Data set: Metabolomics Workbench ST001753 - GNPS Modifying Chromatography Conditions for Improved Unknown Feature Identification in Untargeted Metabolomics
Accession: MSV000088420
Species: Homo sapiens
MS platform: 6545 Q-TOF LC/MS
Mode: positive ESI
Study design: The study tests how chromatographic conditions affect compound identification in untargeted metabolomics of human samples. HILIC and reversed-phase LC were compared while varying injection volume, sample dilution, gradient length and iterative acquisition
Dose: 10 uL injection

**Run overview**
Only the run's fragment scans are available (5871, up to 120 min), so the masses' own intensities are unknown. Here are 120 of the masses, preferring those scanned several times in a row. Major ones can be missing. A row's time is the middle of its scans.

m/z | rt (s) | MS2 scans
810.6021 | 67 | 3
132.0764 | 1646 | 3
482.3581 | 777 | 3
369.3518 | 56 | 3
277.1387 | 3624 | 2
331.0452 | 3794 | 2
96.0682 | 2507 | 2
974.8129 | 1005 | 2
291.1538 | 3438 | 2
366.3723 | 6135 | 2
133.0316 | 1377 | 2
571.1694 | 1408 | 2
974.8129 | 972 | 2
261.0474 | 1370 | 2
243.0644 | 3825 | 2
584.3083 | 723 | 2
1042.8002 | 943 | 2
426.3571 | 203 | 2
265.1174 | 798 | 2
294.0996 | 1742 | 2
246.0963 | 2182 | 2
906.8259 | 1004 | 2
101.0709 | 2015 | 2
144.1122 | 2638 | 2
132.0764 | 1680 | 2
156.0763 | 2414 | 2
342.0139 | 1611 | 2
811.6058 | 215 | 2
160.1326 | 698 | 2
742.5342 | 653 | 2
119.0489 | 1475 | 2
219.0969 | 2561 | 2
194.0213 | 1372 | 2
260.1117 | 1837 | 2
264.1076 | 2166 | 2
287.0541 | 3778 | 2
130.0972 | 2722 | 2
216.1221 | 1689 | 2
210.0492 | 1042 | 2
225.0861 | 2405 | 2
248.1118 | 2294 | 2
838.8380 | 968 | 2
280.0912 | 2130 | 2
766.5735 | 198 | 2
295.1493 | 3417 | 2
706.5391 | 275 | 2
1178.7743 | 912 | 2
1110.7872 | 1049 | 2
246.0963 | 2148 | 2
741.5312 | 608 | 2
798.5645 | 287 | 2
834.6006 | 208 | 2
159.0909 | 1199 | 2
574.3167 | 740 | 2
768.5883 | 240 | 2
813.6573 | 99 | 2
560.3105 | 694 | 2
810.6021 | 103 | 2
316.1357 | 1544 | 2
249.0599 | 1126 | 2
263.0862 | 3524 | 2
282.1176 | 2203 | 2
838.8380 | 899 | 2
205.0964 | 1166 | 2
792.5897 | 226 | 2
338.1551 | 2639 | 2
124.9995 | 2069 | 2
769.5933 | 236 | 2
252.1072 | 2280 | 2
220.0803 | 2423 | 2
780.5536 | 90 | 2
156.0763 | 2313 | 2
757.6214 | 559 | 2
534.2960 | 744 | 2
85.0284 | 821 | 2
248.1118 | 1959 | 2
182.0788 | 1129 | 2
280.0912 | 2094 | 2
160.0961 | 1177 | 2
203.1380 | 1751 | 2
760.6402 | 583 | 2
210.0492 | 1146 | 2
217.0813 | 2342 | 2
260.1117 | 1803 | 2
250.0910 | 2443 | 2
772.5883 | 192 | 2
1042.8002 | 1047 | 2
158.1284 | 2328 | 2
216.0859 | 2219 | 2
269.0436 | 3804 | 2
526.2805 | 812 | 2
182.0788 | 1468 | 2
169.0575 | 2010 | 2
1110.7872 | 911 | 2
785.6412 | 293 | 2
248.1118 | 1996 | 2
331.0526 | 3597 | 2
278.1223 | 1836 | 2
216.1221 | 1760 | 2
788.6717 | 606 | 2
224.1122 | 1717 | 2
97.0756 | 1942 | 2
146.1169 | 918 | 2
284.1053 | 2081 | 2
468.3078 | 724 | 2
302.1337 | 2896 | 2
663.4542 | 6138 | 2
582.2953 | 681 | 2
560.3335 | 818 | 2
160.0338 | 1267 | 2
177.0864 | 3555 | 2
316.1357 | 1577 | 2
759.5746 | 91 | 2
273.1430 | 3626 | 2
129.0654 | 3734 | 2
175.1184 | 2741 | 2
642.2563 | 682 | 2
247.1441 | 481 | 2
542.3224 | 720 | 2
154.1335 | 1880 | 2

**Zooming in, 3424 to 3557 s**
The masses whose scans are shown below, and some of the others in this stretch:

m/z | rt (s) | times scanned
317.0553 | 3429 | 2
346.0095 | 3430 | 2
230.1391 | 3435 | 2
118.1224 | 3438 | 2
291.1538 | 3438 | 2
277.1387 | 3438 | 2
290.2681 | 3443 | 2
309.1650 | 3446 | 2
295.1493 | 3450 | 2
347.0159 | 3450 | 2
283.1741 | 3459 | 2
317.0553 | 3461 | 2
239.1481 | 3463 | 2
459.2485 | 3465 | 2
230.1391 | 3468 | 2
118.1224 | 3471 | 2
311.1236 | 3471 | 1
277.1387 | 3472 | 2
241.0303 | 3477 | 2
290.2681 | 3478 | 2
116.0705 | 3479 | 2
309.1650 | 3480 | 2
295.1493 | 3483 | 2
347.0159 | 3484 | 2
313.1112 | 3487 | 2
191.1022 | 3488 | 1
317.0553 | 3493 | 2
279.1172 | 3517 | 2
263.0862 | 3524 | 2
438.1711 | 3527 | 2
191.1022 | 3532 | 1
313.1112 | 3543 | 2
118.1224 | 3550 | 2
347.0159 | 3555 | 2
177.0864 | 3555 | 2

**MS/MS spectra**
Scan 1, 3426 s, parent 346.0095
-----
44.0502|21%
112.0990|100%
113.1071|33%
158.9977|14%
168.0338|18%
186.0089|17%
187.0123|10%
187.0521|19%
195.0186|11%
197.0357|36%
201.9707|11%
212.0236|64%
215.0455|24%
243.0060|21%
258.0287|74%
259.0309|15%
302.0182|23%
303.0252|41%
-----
By mass alone: 113.1071 C6H13N2+, 44.0502 C2H6N+.

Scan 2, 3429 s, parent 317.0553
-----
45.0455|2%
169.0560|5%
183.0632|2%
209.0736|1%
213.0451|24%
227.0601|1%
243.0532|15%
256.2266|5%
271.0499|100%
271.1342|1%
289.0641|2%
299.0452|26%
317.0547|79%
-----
Best ion formula, uncertain: C13H12F3N2O2S+. A better scan would help confirm this.
Possible structures for C13H11F3N2O2S [M+H]+ (probability): CC(C(=O)O)c1ccc(Nc2nc(C(F)(F)F)cs2)cc1 22%; not listed 78%
Assigned peaks: m/z 169.0560 C8H7F2N2+; m/z 213.0451 C12H6FN2O+; m/z 271.0499 C12H10F3N2S+; m/z 299.0452 C13H10F3N2OS+; m/z 317.0547 C13H12F3N2O2S+ precursor

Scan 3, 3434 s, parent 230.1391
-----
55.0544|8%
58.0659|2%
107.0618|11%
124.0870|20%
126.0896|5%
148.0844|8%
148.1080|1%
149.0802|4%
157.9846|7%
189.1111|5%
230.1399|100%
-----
Composition C12H16N5+; not identified further. A better scan would help confirm this.

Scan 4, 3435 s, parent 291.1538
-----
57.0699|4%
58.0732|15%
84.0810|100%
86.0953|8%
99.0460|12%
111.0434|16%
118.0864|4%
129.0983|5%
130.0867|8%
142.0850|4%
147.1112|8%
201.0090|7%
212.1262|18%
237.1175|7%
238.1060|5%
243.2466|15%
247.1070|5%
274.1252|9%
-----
Best ion formula, uncertain: C12H23N2O6+. Class: Carboxylic acids and derivatives.
Possible structures for C12H24N2O7 [M+H-H2O]+ (probability): fructosyl-lysine, NC(CCCCNCC(=O)C(O)C(O)C(O)CO)C(=O)O 10%; not listed 90%
Assigned peaks: m/z 84.0810 C5H10N+; m/z 86.0953 C5H12N+; m/z 111.0434 C6H7O2+; m/z 118.0864 C5H12NO2+; m/z 130.0867 C6H12NO2+; m/z 238.1060 C12H16NO4+

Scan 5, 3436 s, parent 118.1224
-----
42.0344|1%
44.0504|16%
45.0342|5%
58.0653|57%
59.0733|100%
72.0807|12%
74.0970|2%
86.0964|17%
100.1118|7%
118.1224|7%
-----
Likely N,N-Diethylethanolamine, CCN(CC)CCO (C6H15NO, [M+H]+). Class: Organonitrogen compounds.
Possible structures for C6H15NO [M+H]+ (probability): N,N-Diethylethanolamine, CCN(CC)CCO 79%; not listed 21%
Assigned peaks: m/z 44.0504 C2H6N+; m/z 45.0342 C2H5O+; m/z 58.0653 C3H8N+; m/z 72.0807 C4H10N+; m/z 86.0964 C5H12N+; m/z 100.1118 C6H14N+; m/z 118.1224 C6H16NO+ precursor

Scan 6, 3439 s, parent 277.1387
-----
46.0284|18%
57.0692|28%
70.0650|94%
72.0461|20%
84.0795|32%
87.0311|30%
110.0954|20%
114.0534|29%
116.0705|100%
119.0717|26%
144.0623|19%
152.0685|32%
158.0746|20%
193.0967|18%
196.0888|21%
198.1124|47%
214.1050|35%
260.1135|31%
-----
C11H21N2O6+; most likely C11H20N2O6 as [M+H]+. No structure assigned.
Possible structures (probability): NCCCC(NC(CCCC(=O)O)C(=O)O)C(=O)O as [M+H]+ 7%; O=C(NC1C(O)OC(CO)C(O)C1O)C1CCCN1 as [M+H]+ 5%; NCCCC(NCC(=O)C(O)C(O)C(O)CO)C(=O)O as [M+H-H2O]+ 5%; NC(CCCNCC1(O)OCC(O)C(O)C1O)C(=O)O as [M+H-H2O]+ 3%; not listed 80%
Assigned peaks: m/z 46.0284 CH4NO+; m/z 57.0692 C4H9+; m/z 70.0650 C4H8N+; m/z 110.0954 C7H12N+; m/z 116.0705 C5H10NO2+; m/z 193.0967 C10H13N2O2+; m/z 198.1124 C10H16NO3+; m/z 260.1135 C11H18NO6+

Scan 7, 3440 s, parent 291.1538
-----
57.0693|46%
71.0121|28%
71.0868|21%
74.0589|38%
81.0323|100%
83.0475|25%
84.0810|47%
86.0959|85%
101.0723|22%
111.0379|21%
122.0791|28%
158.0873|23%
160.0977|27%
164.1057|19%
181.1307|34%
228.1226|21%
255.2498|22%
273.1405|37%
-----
Best ion formula, uncertain: C12H23N2O6+. Another ion of the same compound would help confirm this.
Assigned peaks: m/z 57.0693 C4H9+; m/z 71.0121 C3H3O2+; m/z 74.0589 C3H8NO+; m/z 81.0323 C5H5O+; m/z 84.0810 C5H10N+; m/z 86.0959 C5H12N+; m/z 160.0977 C7H14NO3+; m/z 164.1057 C10H14NO+; m/z 228.1226 C11H18NO4+

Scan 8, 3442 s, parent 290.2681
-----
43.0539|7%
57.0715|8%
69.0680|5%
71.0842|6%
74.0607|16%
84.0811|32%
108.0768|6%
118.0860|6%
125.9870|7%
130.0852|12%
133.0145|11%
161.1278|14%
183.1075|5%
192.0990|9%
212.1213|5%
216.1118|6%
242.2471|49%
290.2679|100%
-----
C16H36NO3+; most likely C16H35NO3 as [M+H]+. No structure assigned.
Possible structures (probability): 16-hydroxypalmitic acid, O=C(O)CCCCCCCCCCCCCCCO as [M+NH4]+ 13%; hydroxyhexadecanoate, CCCCCCCCCCCCCCC(O)C(=O)O as [M+NH4]+ 4%; CCCCC(CC)COCC(O)CNCC(C)COC as [M+H]+ 3%; not listed 80%
Assigned peaks: m/z 43.0539 C3H7+; m/z 74.0607 C3H8NO+; m/z 84.0811 C5H10N+; m/z 118.0860 C5H12NO2+; m/z 130.0852 C6H12NO2+; m/z 242.2471 C15H32NO+; m/z 290.2679 C16H36NO3+ precursor

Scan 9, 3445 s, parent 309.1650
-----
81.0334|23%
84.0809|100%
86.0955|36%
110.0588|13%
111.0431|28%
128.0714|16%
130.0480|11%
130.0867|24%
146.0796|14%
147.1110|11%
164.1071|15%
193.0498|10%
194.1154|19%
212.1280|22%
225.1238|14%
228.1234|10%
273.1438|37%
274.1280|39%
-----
[M+H]+ of C12H24N2O7; best candidate, uncertain: fructosyl-lysine, NC(CCCCNCC(=O)C(O)C(O)C(O)CO)C(=O)O.
Possible structures for C12H24N2O7 [M+H]+ (probability): fructosyl-lysine, NC(CCCCNCC(=O)C(O)C(O)C(O)CO)C(=O)O 58%; NCCCCC(NCC1(O)OCC(O)C(O)C1O)C(=O)O 4%; not listed 38%
Assigned peaks: m/z 81.0334 C5H5O+; m/z 84.0809 C5H10N+; m/z 86.0955 C5H12N+; m/z 110.0588 C6H8NO+; m/z 111.0431 C6H7O2+; m/z 128.0714 C6H10NO2+; m/z 130.0867 C6H12NO2+; m/z 164.1071 C10H14NO+; m/z 212.1280 C11H18NO3+; m/z 225.1238 C11H17N2O3+; m/z 228.1234 C11H18NO4+; m/z 273.1438 C12H21N2O5+; m/z 274.1280 C12H20NO6+

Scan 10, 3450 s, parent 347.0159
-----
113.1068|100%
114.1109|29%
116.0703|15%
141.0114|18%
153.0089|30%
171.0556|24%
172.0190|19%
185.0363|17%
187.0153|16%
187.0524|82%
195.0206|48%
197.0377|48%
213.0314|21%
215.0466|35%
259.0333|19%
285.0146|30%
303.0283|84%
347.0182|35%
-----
Mass differences fit CO2 to 303.0283. By mass alone: 116.0703 C5H10NO2+, 113.1068 C6H13N2+.

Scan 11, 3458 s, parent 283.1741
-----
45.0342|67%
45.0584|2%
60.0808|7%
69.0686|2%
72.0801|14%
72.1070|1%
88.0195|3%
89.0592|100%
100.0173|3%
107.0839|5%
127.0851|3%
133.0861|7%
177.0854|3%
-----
[M+H]+ of C12H26O7; best candidate, uncertain: Hexaethylene glycol, OCCOCCOCCOCCOCCOCCO. Class: Organooxygen compounds.
Possible structures for C12H26O7 [M+H]+ (probability): Hexaethylene glycol, OCCOCCOCCOCCOCCOCCO 68%; not listed 32%
Assigned peaks: m/z 45.0342 C2H5O+; m/z 89.0592 C4H9O2+; m/z 133.0861 C6H13O3+

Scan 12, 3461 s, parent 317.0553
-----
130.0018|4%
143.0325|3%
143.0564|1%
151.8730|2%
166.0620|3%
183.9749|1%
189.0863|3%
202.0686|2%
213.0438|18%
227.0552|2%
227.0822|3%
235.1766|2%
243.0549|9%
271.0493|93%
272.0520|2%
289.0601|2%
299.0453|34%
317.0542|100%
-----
Ranked ion formulas (unconfirmed): C10H13N4O6S+ 0.17. Mass differences fit H2O to 299.0453, CH2O2 to 271.0493, C2H2O3 to 243.0549.

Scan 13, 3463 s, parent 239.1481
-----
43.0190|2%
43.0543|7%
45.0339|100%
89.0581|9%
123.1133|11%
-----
[M+H]+ of C10H22O6; best candidate, uncertain: pentaethylene glycol, OCCOCCOCCOCCOCCO.
Possible structures for C10H22O6 [M+H]+ (probability): pentaethylene glycol, OCCOCCOCCOCCOCCO 51%; not listed 49%
Assigned peaks: m/z 43.0543 C3H7+; m/z 45.0339 C2H5O+

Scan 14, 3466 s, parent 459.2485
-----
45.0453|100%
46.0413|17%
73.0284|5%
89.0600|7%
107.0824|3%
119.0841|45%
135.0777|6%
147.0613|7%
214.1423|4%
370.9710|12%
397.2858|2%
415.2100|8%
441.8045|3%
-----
By mass alone: 89.0600 C4H9O2+, 73.0284 C3H5O2+.

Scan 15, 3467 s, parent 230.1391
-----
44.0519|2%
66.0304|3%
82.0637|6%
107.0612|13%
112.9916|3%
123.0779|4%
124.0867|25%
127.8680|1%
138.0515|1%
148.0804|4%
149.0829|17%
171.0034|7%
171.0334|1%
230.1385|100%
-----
Best ion formula, uncertain: C12H16N5+.
Assigned peaks: m/z 107.0612 C6H7N2+; m/z 123.0779 C6H9N3+•; m/z 124.0867 C6H10N3+; m/z 149.0829 C7H9N4+; m/z 230.1385 C12H16N5+ precursor

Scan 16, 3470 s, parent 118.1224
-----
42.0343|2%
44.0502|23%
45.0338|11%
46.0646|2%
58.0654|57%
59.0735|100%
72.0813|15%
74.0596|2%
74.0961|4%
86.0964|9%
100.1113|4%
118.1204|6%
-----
Likely N,N-Diethylethanolamine, CCN(CC)CCO (C6H15NO, [M+H]+). Class: Organonitrogen compounds.
Possible structures for C6H15NO [M+H]+ (probability): N,N-Diethylethanolamine, CCN(CC)CCO 80%; not listed 20%
Assigned peaks: m/z 44.0502 C2H6N+; m/z 45.0338 C2H5O+; m/z 58.0654 C3H8N+; m/z 72.0813 C4H10N+; m/z 74.0961 C4H12N+; m/z 86.0964 C5H12N+; m/z 100.1113 C6H14N+

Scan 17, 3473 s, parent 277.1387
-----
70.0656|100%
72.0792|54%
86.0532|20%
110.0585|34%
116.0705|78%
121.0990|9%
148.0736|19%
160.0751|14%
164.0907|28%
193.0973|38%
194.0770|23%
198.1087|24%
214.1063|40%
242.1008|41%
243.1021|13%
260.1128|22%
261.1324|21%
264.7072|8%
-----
C11H21N2O6+; most likely C11H20N2O6 as [M+H]+. No structure assigned. Class: Carboxylic acids and derivatives.
Assigned peaks: m/z 70.0656 C4H8N+; m/z 116.0705 C5H10NO2+; m/z 160.0751 C10H10NO+; m/z 164.0907 C6H14NO4+; m/z 193.0973 C10H13N2O2+; m/z 214.1063 C10H16NO4+; m/z 242.1008 C11H16NO5+; m/z 260.1128 C11H18NO6+

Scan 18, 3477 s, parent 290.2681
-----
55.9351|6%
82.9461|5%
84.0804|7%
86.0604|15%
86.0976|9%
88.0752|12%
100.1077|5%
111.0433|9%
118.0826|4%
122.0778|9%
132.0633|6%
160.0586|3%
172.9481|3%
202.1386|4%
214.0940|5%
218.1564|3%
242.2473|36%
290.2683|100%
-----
Best ion formula, uncertain: C16H36NO3+.
Possible structures for C16H32O3 [M+NH4]+ (probability): 16-hydroxypalmitic acid, O=C(O)CCCCCCCCCCCCCCCO 26%; not listed 74%
Assigned peaks: m/z 84.0804 C5H10N+; m/z 86.0604 C4H8NO+; m/z 88.0752 C4H10NO+; m/z 242.2473 C15H32NO+; m/z 290.2683 C16H36NO3+ precursor

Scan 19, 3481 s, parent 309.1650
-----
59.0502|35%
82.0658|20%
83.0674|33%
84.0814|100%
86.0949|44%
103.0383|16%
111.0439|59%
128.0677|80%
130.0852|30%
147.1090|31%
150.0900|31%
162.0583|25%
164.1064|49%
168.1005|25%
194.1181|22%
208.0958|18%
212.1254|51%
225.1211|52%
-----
C12H25N2O7+; most likely C12H24N2O7 as [M+H]+. No structure assigned.
Possible structures for C12H24N2O7 [M+H]+ (probability): fructosyl-lysine, NC(CCCCNCC(=O)C(O)C(O)C(O)CO)C(=O)O 35%; NCCCCC(NCC1(O)OCC(O)C(O)C1O)C(=O)O 5%; NC(CCCCNCC1(O)OCC(O)C(O)C1O)C(=O)O 3%; not listed 57%
Assigned peaks: m/z 59.0502 C3H7O+; m/z 82.0658 C5H8N+; m/z 84.0814 C5H10N+; m/z 103.0383 C4H7O3+; m/z 111.0439 C6H7O2+; m/z 130.0852 C6H12NO2+; m/z 164.1064 C10H14NO+; m/z 194.1181 C11H16NO2+; m/z 208.0958 C11H14NO3+

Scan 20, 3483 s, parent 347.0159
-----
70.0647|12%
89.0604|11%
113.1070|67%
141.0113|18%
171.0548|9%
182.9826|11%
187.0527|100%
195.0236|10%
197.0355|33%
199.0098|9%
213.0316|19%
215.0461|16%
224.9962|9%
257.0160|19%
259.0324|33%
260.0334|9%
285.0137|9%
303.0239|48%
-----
By mass alone: 113.1070 C6H13N2+, 89.0604 C4H9O2+, 70.0647 C4H8N+.

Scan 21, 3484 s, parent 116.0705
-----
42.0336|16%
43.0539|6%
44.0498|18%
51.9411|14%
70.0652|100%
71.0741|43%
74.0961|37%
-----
[M+H]+ of C5H9NO2; best candidate, uncertain: Proline, O=C(O)C1CCCN1. Class: Carboxylic acids and derivatives.
Possible structures for C5H9NO2 [M+H]+ (probability): Proline, O=C(O)C1CCCN1 53%; 2-amino-3-methylbut-3-enoic acid, C=C(C)C(N)C(=O)O 4%; not listed 43%
Assigned peaks: m/z 42.0336 C2H4N+; m/z 43.0539 C3H7+; m/z 44.0498 C2H6N+; m/z 70.0652 C4H8N+

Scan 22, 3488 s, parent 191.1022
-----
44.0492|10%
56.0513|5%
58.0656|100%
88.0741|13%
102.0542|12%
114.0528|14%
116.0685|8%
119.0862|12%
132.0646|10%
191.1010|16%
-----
C7H15N2O4+; most likely C7H14N2O4 as [M+H]+. No structure assigned. Class: Carboxylic acids and derivatives.
Assigned peaks: m/z 44.0492 C2H6N+; m/z 58.0656 C3H8N+; m/z 102.0542 C4H8NO2+; m/z 132.0646 C5H10NO3+; m/z 191.1010 C7H15N2O4+ precursor

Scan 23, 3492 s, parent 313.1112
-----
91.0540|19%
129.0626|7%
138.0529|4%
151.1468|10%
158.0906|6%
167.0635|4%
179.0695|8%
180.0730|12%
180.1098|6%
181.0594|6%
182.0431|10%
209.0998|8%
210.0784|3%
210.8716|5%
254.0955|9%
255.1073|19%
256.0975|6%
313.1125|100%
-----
C10H18N4NaO6+; most likely C10H18N4O6 as [M+Na]+. No structure assigned. Class: Carboxylic acids and derivatives. Another ion of the same compound would help confirm this.
Assigned peaks: m/z 91.0540 C7H7+; m/z 129.0626 C3H10N2NaO2+; m/z 138.0529 C5H9NNaO2+; m/z 158.0906 C4H13N3NaO2+; m/z 179.0695 C8H9N3O2+•; m/z 180.0730 C6H11N3NaO2+; m/z 180.1098 C7H15N3NaO+; m/z 182.0431 C6H9NNaO4+; m/z 209.0998 C7H14N4NaO2+; m/z 313.1125 C10H18N4NaO6+ precursor

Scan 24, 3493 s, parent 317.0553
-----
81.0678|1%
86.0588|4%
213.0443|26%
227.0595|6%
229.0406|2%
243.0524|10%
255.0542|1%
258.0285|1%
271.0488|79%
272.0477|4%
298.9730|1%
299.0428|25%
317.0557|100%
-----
Ranked ion formulas (unconfirmed): C10H13N4O6S+ 0.19. Mass differences fit CH2O2 to 271.0488.

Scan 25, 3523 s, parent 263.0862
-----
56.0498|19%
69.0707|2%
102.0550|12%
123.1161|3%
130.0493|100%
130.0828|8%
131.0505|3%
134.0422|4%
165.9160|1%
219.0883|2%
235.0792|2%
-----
C9H15N2O7+; most likely C9H14N2O7 as [M+H]+. No structure assigned. Class: Carboxylic acids and derivatives.
Possible structures for C9H14N2O7 [M+H]+ (probability): O=CN(CCN(CC(=O)O)CC(=O)O)CC(=O)O (in silico) 21%; not listed 79%
Assigned peaks: m/z 56.0498 C3H6N+; m/z 102.0550 C4H8NO2+; m/z 130.0493 C5H8NO3+

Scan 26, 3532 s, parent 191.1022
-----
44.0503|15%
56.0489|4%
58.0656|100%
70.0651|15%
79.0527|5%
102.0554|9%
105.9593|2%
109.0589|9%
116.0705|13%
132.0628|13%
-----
C7H15N2O4+; most likely C7H14N2O4 as [M+H]+. No structure assigned. Class: Carboxylic acids and derivatives.
Assigned peaks: m/z 44.0503 C2H6N+; m/z 58.0656 C3H8N+; m/z 70.0651 C4H8N+; m/z 102.0554 C4H8NO2+; m/z 116.0705 C5H10NO2+

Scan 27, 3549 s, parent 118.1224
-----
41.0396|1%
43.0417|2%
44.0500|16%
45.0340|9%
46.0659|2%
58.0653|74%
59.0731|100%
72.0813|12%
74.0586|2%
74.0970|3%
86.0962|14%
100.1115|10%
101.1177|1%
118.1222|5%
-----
Likely N,N-Diethylethanolamine, CCN(CC)CCO (C6H15NO, [M+H]+). Class: Organonitrogen compounds.
Possible structures for C6H15NO [M+H]+ (probability): N,N-Diethylethanolamine, CCN(CC)CCO 79%; not listed 21%
Assigned peaks: m/z 44.0500 C2H6N+; m/z 45.0340 C2H5O+; m/z 58.0653 C3H8N+; m/z 72.0813 C4H10N+; m/z 86.0962 C5H12N+; m/z 100.1115 C6H14N+; m/z 118.1222 C6H16NO+ precursor

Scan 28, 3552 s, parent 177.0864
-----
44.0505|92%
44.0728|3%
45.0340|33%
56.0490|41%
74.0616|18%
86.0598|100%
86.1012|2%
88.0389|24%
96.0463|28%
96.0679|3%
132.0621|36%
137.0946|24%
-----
C6H13N2O4+; most likely C6H12N2O4 as [M+H]+. No structure assigned.
Possible structures for C6H12N2O4 [M+H]+ (probability): 2-[(2-amino-2-oxoethyl)-(2-hydroxyethyl)amino]acetic acid, NC(=O)CN(CCO)CC(=O)O 13%; Glycyl-dl-threonine, CC(O)C(NC(=O)CN)C(=O)O 7%; not listed 80%
Assigned peaks: m/z 44.0505 C2H6N+; m/z 45.0340 C2H5O+; m/z 56.0490 C3H6N+; m/z 86.0598 C4H8NO+; m/z 88.0389 C3H6NO2+

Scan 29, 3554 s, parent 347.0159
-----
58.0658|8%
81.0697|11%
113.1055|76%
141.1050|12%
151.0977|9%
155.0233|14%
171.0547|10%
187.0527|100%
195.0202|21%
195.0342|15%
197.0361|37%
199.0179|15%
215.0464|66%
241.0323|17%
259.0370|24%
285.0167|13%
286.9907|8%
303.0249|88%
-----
[M+H]+ of C12H6ClF3N4O3; a weak lead is O=C(O)c1cnn(-c2nc3cc(OC(F)(F)F)c(Cl)cc3[nH]2)c1 or something close to it. A better scan would help confirm this.
Possible structures for C12H6ClF3N4O3 [M+H]+ (probability): O=C(O)c1cnn(-c2nc3cc(OC(F)(F)F)c(Cl)cc3[nH]2)c1 27%; not listed 73%
Assigned peaks: m/z 171.0547 C10H7N2O+; m/z 187.0527 C10H6FN3+•; m/z 195.0202 C8H4FN2O3+; m/z 197.0361 C8H6FN2O3+; m/z 215.0464 C11H7N2O3+; m/z 259.0370 C12H6FN3O3+•; m/z 303.0249 C11H7ClF3N4O+

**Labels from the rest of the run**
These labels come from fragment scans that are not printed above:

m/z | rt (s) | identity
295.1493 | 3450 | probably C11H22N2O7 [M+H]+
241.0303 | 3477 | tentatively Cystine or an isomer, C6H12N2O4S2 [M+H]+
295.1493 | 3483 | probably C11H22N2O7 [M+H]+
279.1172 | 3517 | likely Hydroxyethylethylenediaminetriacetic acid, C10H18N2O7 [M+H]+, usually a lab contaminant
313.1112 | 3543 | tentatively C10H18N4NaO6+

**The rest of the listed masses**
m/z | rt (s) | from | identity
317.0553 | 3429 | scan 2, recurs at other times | tentatively C13H12F3N2O2S+ (perhaps background, or a peak's tail)
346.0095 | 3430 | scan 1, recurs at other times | unknown (perhaps background, or a peak's tail)
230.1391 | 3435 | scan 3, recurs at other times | probably C12H16N5+ (perhaps background, or a peak's tail)
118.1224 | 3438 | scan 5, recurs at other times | likely N,N-Diethylethanolamine, C6H15NO [M+H]+, usually a lab contaminant (perhaps background, or a peak's tail)
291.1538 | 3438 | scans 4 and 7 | tentatively C12H23N2O6+
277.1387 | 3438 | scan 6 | probably C11H20N2O6 [M+H]+
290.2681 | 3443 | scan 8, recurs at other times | probably C16H35NO3 [M+H]+ (perhaps background, or a peak's tail)
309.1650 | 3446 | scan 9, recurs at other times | tentatively fructosyl-lysine, C12H24N2O7 [M+H]+ (perhaps background, or a peak's tail)
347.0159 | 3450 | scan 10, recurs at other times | unknown (perhaps background, or a peak's tail)
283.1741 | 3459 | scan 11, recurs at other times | tentatively Hexaethylene glycol, C12H26O7 [M+H]+, usually a lab contaminant (perhaps background, or a peak's tail)
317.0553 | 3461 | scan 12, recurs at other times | unknown (perhaps background, or a peak's tail)
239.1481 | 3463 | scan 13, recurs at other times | tentatively pentaethylene glycol, C10H22O6 [M+H]+, usually a lab contaminant (perhaps background, or a peak's tail)
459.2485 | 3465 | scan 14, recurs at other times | unknown (perhaps background, or a peak's tail)
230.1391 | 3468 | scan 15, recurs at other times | tentatively C12H16N5+ (perhaps background, or a peak's tail)
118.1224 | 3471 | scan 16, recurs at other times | likely N,N-Diethylethanolamine, C6H15NO [M+H]+, usually a lab contaminant (perhaps background, or a peak's tail)
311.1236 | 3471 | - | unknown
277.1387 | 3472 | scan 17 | probably C11H20N2O6 [M+H]+
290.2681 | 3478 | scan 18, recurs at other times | tentatively C16H36NO3+ (perhaps background, or a peak's tail)
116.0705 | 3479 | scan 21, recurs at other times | tentatively Proline, C5H9NO2 [M+H]+ (perhaps background, or a peak's tail)
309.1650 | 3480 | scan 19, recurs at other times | probably C12H24N2O7 [M+H]+ (perhaps background, or a peak's tail)
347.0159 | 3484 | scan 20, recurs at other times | unknown (perhaps background, or a peak's tail)
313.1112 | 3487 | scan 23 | probably C10H18N4O6 [M+Na]+
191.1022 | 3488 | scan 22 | probably C7H14N2O4 [M+H]+
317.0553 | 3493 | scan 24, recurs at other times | unknown (perhaps background, or a peak's tail)
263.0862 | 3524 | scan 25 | probably C9H14N2O7 [M+H]+
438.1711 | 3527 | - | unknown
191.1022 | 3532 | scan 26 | probably C7H14N2O4 [M+H]+
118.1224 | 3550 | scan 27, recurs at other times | likely N,N-Diethylethanolamine, C6H15NO [M+H]+, usually a lab contaminant (perhaps background, or a peak's tail)
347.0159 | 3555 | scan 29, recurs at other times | tentatively O=C(O)c1cnn(-c2nc3cc(OC(F)(F)F)c(Cl)cc3[nH]2)c1 or an isomer, C12H6ClF3N4O3 [M+H]+ (perhaps background, or a peak's tail)
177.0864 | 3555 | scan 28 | probably C6H12N2O4 [M+H]+